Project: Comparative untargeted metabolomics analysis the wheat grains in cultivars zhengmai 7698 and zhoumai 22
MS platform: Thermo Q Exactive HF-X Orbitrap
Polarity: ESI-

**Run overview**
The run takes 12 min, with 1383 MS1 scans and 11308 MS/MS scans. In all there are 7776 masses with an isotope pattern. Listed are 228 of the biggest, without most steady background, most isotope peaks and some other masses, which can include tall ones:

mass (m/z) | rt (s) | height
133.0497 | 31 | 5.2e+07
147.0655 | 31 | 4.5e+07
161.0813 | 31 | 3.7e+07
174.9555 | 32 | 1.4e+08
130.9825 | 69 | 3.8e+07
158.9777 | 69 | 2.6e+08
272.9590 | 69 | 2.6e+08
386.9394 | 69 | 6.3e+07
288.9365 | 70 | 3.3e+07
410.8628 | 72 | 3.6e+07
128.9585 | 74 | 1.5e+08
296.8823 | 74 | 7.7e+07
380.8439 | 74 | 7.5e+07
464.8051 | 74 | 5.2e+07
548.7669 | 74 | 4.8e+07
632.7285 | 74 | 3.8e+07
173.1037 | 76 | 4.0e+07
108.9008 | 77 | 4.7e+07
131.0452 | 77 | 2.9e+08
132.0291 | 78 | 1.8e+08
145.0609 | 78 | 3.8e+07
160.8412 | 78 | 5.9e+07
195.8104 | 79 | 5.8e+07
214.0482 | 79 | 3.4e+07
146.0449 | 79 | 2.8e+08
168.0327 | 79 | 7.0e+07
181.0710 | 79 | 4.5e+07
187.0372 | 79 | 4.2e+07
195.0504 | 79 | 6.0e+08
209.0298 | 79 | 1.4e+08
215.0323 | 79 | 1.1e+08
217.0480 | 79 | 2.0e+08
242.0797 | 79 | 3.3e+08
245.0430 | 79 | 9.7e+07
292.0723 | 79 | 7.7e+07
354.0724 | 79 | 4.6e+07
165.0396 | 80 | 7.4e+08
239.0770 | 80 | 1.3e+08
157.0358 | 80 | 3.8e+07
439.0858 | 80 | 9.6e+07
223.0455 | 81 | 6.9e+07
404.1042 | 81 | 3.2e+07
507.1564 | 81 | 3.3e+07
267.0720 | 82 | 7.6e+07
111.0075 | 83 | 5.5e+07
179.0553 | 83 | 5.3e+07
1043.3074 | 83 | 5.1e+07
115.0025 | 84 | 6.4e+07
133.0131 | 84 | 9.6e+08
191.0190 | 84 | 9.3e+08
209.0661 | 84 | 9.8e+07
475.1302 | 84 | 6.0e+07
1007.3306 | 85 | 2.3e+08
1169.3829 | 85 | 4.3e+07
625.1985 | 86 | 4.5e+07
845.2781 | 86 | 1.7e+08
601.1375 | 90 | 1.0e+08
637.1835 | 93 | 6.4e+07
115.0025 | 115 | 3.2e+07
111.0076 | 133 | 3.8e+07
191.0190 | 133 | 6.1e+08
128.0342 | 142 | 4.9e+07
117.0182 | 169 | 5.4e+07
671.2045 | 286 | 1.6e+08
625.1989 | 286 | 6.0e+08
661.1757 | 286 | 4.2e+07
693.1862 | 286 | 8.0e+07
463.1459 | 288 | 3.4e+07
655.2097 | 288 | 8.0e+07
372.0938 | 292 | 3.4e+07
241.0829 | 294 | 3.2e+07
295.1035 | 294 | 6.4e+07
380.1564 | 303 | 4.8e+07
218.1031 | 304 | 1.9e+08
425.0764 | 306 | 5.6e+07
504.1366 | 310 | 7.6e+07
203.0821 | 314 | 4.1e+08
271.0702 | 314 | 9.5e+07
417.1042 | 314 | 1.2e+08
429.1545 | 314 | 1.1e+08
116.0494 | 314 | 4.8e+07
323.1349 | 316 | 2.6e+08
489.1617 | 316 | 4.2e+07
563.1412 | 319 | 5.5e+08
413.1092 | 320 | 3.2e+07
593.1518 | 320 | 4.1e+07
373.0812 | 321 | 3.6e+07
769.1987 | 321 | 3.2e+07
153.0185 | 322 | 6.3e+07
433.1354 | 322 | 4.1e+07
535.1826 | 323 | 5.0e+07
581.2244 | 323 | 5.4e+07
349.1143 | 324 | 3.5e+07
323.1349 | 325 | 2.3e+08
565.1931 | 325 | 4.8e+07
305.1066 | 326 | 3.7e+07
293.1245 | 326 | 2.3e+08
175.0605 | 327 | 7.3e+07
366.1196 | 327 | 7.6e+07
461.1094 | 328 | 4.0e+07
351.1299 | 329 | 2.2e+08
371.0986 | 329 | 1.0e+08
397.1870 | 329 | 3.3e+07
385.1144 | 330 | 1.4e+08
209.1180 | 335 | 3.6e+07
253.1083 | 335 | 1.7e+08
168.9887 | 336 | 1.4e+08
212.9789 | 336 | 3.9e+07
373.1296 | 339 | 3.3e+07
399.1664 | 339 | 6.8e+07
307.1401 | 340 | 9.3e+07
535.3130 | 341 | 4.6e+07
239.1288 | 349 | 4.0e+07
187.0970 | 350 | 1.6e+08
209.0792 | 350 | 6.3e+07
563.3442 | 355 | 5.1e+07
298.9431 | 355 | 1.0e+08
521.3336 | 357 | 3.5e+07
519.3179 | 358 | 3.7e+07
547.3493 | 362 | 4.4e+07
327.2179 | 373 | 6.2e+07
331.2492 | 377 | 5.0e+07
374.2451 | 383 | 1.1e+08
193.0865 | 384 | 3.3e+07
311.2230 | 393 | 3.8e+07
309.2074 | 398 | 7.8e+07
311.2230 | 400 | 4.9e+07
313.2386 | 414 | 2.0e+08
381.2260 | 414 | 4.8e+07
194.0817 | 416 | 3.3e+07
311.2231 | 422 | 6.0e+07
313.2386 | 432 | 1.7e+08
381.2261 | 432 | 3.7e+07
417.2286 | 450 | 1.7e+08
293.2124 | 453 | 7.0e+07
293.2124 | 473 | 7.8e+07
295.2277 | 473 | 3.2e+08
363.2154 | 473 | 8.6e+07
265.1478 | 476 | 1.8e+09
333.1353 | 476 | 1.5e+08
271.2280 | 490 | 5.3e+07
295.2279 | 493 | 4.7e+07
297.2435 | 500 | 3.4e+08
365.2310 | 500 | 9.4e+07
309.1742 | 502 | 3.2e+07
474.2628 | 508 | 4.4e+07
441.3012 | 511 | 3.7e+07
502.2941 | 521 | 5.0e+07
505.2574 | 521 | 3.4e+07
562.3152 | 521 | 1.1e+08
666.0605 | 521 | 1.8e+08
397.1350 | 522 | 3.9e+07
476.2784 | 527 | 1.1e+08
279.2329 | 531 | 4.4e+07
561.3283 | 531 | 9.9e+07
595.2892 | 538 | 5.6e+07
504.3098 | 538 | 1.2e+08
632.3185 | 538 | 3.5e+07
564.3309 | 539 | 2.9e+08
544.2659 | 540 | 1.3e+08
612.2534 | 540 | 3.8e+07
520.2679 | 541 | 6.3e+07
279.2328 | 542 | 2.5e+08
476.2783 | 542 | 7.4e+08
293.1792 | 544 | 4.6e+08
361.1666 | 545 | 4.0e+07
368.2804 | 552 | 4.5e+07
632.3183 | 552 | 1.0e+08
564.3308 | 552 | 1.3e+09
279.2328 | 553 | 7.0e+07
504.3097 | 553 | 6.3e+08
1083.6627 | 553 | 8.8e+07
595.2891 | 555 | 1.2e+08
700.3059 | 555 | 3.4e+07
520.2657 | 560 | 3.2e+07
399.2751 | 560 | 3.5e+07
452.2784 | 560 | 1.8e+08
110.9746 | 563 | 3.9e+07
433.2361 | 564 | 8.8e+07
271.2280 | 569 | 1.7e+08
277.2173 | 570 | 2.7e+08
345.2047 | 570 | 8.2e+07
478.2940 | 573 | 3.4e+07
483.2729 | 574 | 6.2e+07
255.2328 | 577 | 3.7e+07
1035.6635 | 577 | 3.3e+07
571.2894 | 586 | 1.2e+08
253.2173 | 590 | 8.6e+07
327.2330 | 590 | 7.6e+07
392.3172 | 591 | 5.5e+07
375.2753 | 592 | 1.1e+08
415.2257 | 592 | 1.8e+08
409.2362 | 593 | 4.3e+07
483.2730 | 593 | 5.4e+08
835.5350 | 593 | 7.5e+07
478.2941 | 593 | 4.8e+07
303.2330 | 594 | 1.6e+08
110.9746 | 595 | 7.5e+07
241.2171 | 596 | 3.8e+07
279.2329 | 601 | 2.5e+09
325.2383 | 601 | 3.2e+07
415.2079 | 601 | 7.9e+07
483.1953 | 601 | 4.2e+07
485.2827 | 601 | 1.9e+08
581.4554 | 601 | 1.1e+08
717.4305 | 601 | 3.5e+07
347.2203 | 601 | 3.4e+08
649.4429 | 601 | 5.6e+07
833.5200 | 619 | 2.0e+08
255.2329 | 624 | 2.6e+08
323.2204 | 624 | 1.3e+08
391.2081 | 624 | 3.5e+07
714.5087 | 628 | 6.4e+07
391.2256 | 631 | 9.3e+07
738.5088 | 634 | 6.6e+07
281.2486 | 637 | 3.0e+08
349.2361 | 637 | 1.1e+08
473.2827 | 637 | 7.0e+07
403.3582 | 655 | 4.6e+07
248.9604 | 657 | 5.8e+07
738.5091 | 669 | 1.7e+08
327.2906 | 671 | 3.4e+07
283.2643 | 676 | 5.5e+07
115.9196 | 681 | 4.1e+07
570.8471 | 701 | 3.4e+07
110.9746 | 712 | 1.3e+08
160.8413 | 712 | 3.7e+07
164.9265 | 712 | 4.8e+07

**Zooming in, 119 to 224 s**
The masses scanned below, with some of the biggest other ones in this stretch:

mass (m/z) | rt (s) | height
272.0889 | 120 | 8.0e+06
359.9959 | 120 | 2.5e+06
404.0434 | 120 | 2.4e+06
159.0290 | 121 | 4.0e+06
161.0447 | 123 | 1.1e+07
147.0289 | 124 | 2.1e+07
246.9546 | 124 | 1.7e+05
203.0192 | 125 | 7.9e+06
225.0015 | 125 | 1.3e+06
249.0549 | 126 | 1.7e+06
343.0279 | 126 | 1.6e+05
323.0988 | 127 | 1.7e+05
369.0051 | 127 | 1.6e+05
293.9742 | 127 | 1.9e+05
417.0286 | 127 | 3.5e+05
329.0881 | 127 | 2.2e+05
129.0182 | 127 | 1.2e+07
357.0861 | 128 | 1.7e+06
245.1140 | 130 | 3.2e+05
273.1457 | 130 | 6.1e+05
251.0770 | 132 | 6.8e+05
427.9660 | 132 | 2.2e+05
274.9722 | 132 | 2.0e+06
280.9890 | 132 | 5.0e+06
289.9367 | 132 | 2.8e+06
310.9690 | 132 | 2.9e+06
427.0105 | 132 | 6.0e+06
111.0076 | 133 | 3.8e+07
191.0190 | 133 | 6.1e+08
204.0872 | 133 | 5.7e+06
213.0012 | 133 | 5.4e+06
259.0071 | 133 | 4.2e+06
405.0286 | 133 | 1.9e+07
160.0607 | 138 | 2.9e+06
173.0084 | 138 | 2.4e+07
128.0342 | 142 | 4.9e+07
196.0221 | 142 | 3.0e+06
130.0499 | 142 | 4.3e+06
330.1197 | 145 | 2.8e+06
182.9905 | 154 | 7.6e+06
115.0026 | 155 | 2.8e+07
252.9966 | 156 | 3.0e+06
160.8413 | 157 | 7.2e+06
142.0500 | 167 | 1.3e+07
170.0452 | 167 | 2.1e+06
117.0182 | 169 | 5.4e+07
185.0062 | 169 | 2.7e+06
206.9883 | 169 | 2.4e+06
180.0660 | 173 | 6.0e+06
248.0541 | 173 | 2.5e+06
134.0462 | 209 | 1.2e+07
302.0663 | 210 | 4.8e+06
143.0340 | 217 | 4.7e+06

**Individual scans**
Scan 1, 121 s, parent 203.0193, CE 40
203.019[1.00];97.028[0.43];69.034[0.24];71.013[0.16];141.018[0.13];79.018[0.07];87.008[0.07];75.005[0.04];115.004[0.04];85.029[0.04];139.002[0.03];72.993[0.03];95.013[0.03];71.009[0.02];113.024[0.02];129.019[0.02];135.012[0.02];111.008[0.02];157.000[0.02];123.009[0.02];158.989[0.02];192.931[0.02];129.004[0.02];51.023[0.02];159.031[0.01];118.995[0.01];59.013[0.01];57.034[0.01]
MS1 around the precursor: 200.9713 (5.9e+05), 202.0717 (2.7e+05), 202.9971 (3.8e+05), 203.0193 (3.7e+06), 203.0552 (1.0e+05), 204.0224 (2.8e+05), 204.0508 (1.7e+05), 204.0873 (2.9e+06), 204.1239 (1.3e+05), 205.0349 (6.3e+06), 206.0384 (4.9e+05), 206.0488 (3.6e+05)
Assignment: Tentatively Daucic acid, O=C(O)C1=CC(O)C(O)C(C(=O)O)O1 (C7H8O7, [M-H]-). Estimated probability 0.60.
Possible structures for C7H8O7 [M-H]- (probability): Daucic acid, O=C(O)C1=CC(O)C(O)C(C(=O)O)O1 60% | O=C(O)CC(O)C1OC(=O)C(O)=C1O 4% | other 36%

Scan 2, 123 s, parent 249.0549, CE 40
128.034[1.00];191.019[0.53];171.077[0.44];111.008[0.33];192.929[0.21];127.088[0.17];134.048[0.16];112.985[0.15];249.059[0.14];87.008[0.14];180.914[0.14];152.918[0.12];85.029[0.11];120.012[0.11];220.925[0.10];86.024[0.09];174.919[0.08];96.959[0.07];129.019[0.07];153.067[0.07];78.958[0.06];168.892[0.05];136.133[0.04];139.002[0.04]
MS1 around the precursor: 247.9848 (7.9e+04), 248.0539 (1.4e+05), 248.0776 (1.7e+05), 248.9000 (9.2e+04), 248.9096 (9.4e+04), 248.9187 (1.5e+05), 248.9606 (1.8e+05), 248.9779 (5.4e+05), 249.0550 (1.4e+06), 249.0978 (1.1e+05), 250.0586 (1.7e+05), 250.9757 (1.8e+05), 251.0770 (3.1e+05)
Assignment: C8H13N2O5S-; most likely C8H14N2O5S as [M-H]-. No structure assigned. Estimated probability 0.99. Likely class: Carboxylic acids and derivatives.
Possible structures for C8H14N2O5S [M-H]- (probability): gamma-Glutamylcysteine, NC(CCC(=O)NC(CS)C(=O)O)C(=O)O 24% | other 76%

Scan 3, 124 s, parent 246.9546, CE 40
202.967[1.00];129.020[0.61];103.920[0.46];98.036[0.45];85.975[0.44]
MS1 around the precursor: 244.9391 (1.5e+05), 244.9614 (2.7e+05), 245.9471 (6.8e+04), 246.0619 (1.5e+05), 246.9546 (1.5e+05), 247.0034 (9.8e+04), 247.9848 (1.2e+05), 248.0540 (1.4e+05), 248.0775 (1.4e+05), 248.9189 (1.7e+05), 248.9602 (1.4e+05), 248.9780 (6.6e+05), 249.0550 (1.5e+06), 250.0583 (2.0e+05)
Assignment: Likely inorganic or metal-containing ion. Estimated probability 0.65.

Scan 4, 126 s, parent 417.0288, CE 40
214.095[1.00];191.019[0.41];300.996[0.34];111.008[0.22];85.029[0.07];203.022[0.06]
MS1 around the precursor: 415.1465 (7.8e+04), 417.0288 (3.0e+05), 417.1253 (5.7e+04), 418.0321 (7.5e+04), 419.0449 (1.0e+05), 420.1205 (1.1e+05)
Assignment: No annotation.

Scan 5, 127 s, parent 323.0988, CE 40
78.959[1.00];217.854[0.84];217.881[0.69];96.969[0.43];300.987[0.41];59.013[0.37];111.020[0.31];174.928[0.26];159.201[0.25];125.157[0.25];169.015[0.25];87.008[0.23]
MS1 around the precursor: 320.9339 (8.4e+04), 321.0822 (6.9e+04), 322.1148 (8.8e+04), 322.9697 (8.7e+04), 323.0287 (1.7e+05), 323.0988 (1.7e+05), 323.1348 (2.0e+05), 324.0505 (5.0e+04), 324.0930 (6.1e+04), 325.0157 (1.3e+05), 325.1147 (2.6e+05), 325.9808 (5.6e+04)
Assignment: Ion formula probably C12H19O10-. This scan alone may not settle the call. Much of the strong signal is not assigned to this ion. The spectrum may be mixed.

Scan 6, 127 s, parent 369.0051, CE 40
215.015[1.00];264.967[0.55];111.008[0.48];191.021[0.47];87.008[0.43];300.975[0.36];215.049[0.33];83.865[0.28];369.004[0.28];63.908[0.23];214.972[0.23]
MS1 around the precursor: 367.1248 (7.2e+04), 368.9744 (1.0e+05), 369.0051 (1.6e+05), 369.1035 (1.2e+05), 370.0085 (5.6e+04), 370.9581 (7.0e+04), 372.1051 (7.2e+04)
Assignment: No confident match or formula. The spectrum may be mixed.

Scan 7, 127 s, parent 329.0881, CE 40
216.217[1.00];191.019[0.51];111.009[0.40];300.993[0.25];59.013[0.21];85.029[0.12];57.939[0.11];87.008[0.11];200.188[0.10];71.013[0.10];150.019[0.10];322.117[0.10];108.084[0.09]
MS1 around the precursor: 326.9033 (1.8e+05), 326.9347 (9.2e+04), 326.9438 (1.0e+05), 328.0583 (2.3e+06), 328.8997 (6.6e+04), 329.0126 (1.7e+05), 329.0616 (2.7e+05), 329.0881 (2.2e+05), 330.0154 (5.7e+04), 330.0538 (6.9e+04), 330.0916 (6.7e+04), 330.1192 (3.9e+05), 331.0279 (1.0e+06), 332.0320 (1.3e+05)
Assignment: Ion formula probably C14H17O9-. The spectrum may be mixed.

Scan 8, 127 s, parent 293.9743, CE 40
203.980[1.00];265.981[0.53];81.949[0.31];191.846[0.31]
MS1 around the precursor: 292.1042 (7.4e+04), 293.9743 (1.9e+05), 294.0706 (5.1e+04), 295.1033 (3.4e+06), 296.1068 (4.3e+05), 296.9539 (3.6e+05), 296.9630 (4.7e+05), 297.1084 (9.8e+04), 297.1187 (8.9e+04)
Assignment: Likely inorganic or metal-containing ion. Estimated probability 0.65.

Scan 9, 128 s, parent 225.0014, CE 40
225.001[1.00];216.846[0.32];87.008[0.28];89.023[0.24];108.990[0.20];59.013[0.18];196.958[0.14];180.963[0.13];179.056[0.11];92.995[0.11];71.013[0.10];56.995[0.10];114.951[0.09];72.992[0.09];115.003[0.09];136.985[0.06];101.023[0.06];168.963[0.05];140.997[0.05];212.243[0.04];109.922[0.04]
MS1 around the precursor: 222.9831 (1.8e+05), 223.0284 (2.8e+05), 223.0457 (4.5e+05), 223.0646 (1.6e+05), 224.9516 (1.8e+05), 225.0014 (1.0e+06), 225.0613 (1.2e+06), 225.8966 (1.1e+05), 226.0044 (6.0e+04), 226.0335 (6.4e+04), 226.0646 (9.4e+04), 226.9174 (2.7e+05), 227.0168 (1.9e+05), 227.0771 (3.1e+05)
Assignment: Comes out with scan 1, and the two masses fit one molecule, C7H8O7, as [M-H]- there and [M+Na-2H]- here. The ion is then C7H6NaO7-.

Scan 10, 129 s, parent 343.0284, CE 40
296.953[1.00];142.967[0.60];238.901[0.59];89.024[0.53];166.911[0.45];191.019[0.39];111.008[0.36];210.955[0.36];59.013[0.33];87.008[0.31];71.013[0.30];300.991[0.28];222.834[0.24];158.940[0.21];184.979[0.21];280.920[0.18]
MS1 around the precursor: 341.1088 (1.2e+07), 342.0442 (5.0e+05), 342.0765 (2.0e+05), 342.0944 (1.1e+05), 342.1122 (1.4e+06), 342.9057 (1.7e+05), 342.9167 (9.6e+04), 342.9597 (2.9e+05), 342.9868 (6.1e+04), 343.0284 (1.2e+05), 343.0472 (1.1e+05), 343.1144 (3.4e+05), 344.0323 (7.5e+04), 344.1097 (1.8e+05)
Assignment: Not annotated. The spectrum may be mixed.

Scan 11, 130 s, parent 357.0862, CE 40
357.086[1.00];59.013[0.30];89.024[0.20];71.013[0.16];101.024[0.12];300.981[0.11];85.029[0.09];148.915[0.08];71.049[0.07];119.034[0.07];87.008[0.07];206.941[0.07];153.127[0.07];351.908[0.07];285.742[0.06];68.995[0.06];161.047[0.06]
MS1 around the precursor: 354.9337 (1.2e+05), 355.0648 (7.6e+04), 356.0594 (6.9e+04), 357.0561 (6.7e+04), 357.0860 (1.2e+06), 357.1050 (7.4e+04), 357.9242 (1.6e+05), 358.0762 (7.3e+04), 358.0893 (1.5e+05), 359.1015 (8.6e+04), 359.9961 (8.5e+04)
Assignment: Ion formula probably C12H21O10S-. This scan alone may not settle the call. Estimated probability 0.72.

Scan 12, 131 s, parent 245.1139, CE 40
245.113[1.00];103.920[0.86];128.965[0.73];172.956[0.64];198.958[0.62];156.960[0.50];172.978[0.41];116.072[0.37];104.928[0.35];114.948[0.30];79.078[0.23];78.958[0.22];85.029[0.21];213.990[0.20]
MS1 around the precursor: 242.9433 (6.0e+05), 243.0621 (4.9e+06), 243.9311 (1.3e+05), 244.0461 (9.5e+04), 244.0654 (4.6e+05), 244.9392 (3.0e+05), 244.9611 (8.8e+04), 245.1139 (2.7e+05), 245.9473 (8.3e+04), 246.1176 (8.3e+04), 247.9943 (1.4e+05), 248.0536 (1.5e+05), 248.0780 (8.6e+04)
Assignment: Losses from the precursor: C5H7NO3 to 116.072. The spectrum may be mixed.

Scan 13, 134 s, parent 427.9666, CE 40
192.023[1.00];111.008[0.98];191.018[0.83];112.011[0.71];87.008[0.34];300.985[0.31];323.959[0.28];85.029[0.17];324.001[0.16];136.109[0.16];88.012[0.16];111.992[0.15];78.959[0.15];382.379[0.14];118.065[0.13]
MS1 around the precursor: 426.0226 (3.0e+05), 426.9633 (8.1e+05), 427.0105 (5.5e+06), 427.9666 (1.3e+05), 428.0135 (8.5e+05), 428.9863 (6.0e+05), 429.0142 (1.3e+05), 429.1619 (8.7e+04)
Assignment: No annotation. The spectrum may be mixed.

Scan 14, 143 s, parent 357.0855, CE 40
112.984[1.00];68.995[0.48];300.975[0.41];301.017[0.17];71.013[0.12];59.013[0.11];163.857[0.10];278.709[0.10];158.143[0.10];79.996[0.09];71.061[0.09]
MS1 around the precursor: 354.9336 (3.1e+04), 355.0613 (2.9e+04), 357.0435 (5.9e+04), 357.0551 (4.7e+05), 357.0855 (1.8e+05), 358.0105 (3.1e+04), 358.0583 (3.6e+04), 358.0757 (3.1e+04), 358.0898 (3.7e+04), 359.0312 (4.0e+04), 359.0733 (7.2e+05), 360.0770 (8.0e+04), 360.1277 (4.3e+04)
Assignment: Ion formula probably C19H12F3N2O2-. Estimated probability 0.52. The spectrum may be mixed.

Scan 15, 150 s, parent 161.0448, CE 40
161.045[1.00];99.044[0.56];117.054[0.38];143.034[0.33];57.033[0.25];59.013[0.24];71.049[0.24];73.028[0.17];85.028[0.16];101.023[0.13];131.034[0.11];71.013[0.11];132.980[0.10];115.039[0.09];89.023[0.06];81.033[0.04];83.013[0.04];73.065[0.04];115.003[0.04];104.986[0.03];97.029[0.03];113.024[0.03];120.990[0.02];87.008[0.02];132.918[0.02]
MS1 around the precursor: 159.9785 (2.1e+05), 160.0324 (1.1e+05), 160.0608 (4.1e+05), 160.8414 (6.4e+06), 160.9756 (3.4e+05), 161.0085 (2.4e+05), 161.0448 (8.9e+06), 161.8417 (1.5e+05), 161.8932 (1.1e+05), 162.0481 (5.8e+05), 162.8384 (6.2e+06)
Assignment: Composition C6H9O5-; not identified further. Estimated probability 1.00. Likely class: Fatty Acyls.

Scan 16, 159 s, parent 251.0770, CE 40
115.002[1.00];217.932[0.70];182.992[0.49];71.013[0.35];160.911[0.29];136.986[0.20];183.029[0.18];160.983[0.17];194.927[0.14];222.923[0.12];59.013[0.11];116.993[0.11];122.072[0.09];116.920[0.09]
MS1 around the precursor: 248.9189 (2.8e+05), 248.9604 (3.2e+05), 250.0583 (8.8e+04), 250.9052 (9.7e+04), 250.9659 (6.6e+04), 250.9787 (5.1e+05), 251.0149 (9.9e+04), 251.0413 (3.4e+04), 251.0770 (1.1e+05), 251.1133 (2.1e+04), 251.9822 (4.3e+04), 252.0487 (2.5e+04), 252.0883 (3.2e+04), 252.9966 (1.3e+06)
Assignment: Losses from the precursor: C6H12O6 to 71.013. The spectrum may be mixed.

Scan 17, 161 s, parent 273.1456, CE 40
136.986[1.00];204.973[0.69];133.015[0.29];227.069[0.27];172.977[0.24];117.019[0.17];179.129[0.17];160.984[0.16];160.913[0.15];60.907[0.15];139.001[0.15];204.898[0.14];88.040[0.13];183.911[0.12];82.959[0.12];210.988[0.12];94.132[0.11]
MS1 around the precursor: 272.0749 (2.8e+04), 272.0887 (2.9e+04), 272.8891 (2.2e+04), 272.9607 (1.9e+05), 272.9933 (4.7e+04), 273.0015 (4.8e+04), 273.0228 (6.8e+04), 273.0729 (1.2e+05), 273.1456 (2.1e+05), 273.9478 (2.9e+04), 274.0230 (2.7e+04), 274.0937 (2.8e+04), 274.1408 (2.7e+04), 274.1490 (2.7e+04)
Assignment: Unknown. The spectrum may be mixed.

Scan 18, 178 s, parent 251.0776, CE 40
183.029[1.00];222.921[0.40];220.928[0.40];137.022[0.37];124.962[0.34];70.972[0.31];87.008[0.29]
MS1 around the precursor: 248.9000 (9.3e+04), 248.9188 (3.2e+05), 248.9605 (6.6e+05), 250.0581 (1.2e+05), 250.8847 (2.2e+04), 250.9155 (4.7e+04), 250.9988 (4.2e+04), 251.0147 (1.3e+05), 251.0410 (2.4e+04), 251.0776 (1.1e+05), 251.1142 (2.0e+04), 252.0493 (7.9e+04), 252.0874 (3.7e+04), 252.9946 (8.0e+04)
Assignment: Ion formula probably C9H15O8-. This scan alone may not settle the call. The spectrum may be mixed.

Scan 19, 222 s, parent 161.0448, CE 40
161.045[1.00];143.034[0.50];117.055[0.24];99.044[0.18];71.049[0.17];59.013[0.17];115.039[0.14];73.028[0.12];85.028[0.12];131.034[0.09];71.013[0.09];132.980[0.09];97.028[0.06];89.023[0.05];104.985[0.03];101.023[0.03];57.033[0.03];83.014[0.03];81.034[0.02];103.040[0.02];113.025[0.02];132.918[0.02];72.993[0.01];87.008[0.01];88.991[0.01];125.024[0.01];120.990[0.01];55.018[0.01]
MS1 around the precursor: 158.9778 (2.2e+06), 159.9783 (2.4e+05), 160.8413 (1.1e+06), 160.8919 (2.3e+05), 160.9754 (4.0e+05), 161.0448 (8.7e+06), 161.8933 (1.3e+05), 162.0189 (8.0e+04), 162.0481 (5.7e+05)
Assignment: Composition C6H9O5-; not identified further. Estimated probability 1.00.

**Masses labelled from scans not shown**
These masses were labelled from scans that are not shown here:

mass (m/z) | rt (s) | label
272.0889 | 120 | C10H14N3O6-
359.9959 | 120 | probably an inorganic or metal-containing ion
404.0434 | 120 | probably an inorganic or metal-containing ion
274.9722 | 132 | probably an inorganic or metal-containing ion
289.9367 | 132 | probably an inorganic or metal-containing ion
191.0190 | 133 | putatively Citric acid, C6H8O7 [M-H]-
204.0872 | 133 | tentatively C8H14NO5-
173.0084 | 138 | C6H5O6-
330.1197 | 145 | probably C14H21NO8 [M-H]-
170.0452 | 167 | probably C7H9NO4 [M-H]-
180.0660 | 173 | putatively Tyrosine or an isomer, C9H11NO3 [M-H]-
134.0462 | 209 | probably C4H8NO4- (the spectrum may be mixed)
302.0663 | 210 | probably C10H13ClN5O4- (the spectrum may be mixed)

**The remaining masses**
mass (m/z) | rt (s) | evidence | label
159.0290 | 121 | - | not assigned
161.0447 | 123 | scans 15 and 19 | C6H9O5-
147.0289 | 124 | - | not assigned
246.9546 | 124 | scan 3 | probably an inorganic or metal-containing ion
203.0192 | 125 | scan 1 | tentatively Daucic acid, C7H8O7 [M-H]-
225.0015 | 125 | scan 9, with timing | probably [M+Na-2H]- of the molecule that gives 203.0192 (tentatively Daucic acid)
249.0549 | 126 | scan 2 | probably C8H14N2O5S [M-H]-
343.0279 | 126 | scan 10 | not assigned
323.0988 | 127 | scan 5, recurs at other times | tentatively C12H19O10- (the spectrum may be mixed) (perhaps background, or a peak's tail)
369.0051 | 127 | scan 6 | not assigned
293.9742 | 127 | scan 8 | probably an inorganic or metal-containing ion
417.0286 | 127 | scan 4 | not assigned
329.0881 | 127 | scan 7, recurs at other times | tentatively C14H17O9- (the spectrum may be mixed) (perhaps background, or a peak's tail)
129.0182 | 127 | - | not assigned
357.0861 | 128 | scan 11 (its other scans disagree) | tentatively C12H21O10S-
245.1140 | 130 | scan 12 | not assigned
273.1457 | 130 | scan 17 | not assigned
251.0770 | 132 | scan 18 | tentatively C9H15O8- (the spectrum may be mixed)
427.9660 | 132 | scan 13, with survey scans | probably an isotope peak of 426.9635
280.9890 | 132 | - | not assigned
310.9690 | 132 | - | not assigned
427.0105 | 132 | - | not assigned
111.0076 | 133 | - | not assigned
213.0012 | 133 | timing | probably [M+Na-2H]- of the molecule that gives 191.0190 (putatively Citric acid)
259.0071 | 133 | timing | probably [M-H+HCOONa]- of the molecule that gives 191.0190 (putatively Citric acid)
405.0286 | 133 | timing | probably [2M+Na-2H]- of the molecule that gives 191.0190 (putatively Citric acid)
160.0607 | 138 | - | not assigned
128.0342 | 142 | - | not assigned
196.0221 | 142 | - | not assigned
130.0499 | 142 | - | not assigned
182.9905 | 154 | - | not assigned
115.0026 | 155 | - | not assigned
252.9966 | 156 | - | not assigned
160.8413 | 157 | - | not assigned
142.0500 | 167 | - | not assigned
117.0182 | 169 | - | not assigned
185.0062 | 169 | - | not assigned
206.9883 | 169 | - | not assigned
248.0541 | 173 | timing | probably [M-H+HCOONa]- of the molecule that gives 180.0660 (putatively Tyrosine or an isomer)
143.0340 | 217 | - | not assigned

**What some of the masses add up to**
- At 125 s, 2 masses probably come from one molecule, tentatively Daucic acid (C7H8O7): 203.0192 [M-H]- and 225.0015 [M+Na-2H]-.
- At 133 s, 4 masses probably come from one molecule, putatively Citric acid (C6H8O7): 191.0190 [M-H]-, 213.0012 [M+Na-2H]-, 259.0071 [M-H+HCOONa]- and 405.0286 [2M+Na-2H]-.
- At 173 s, 2 masses probably come from one molecule, putatively Tyrosine or an isomer (C9H11NO3): 180.0660 [M-H]- and 248.0541 [M-H+HCOONa]-.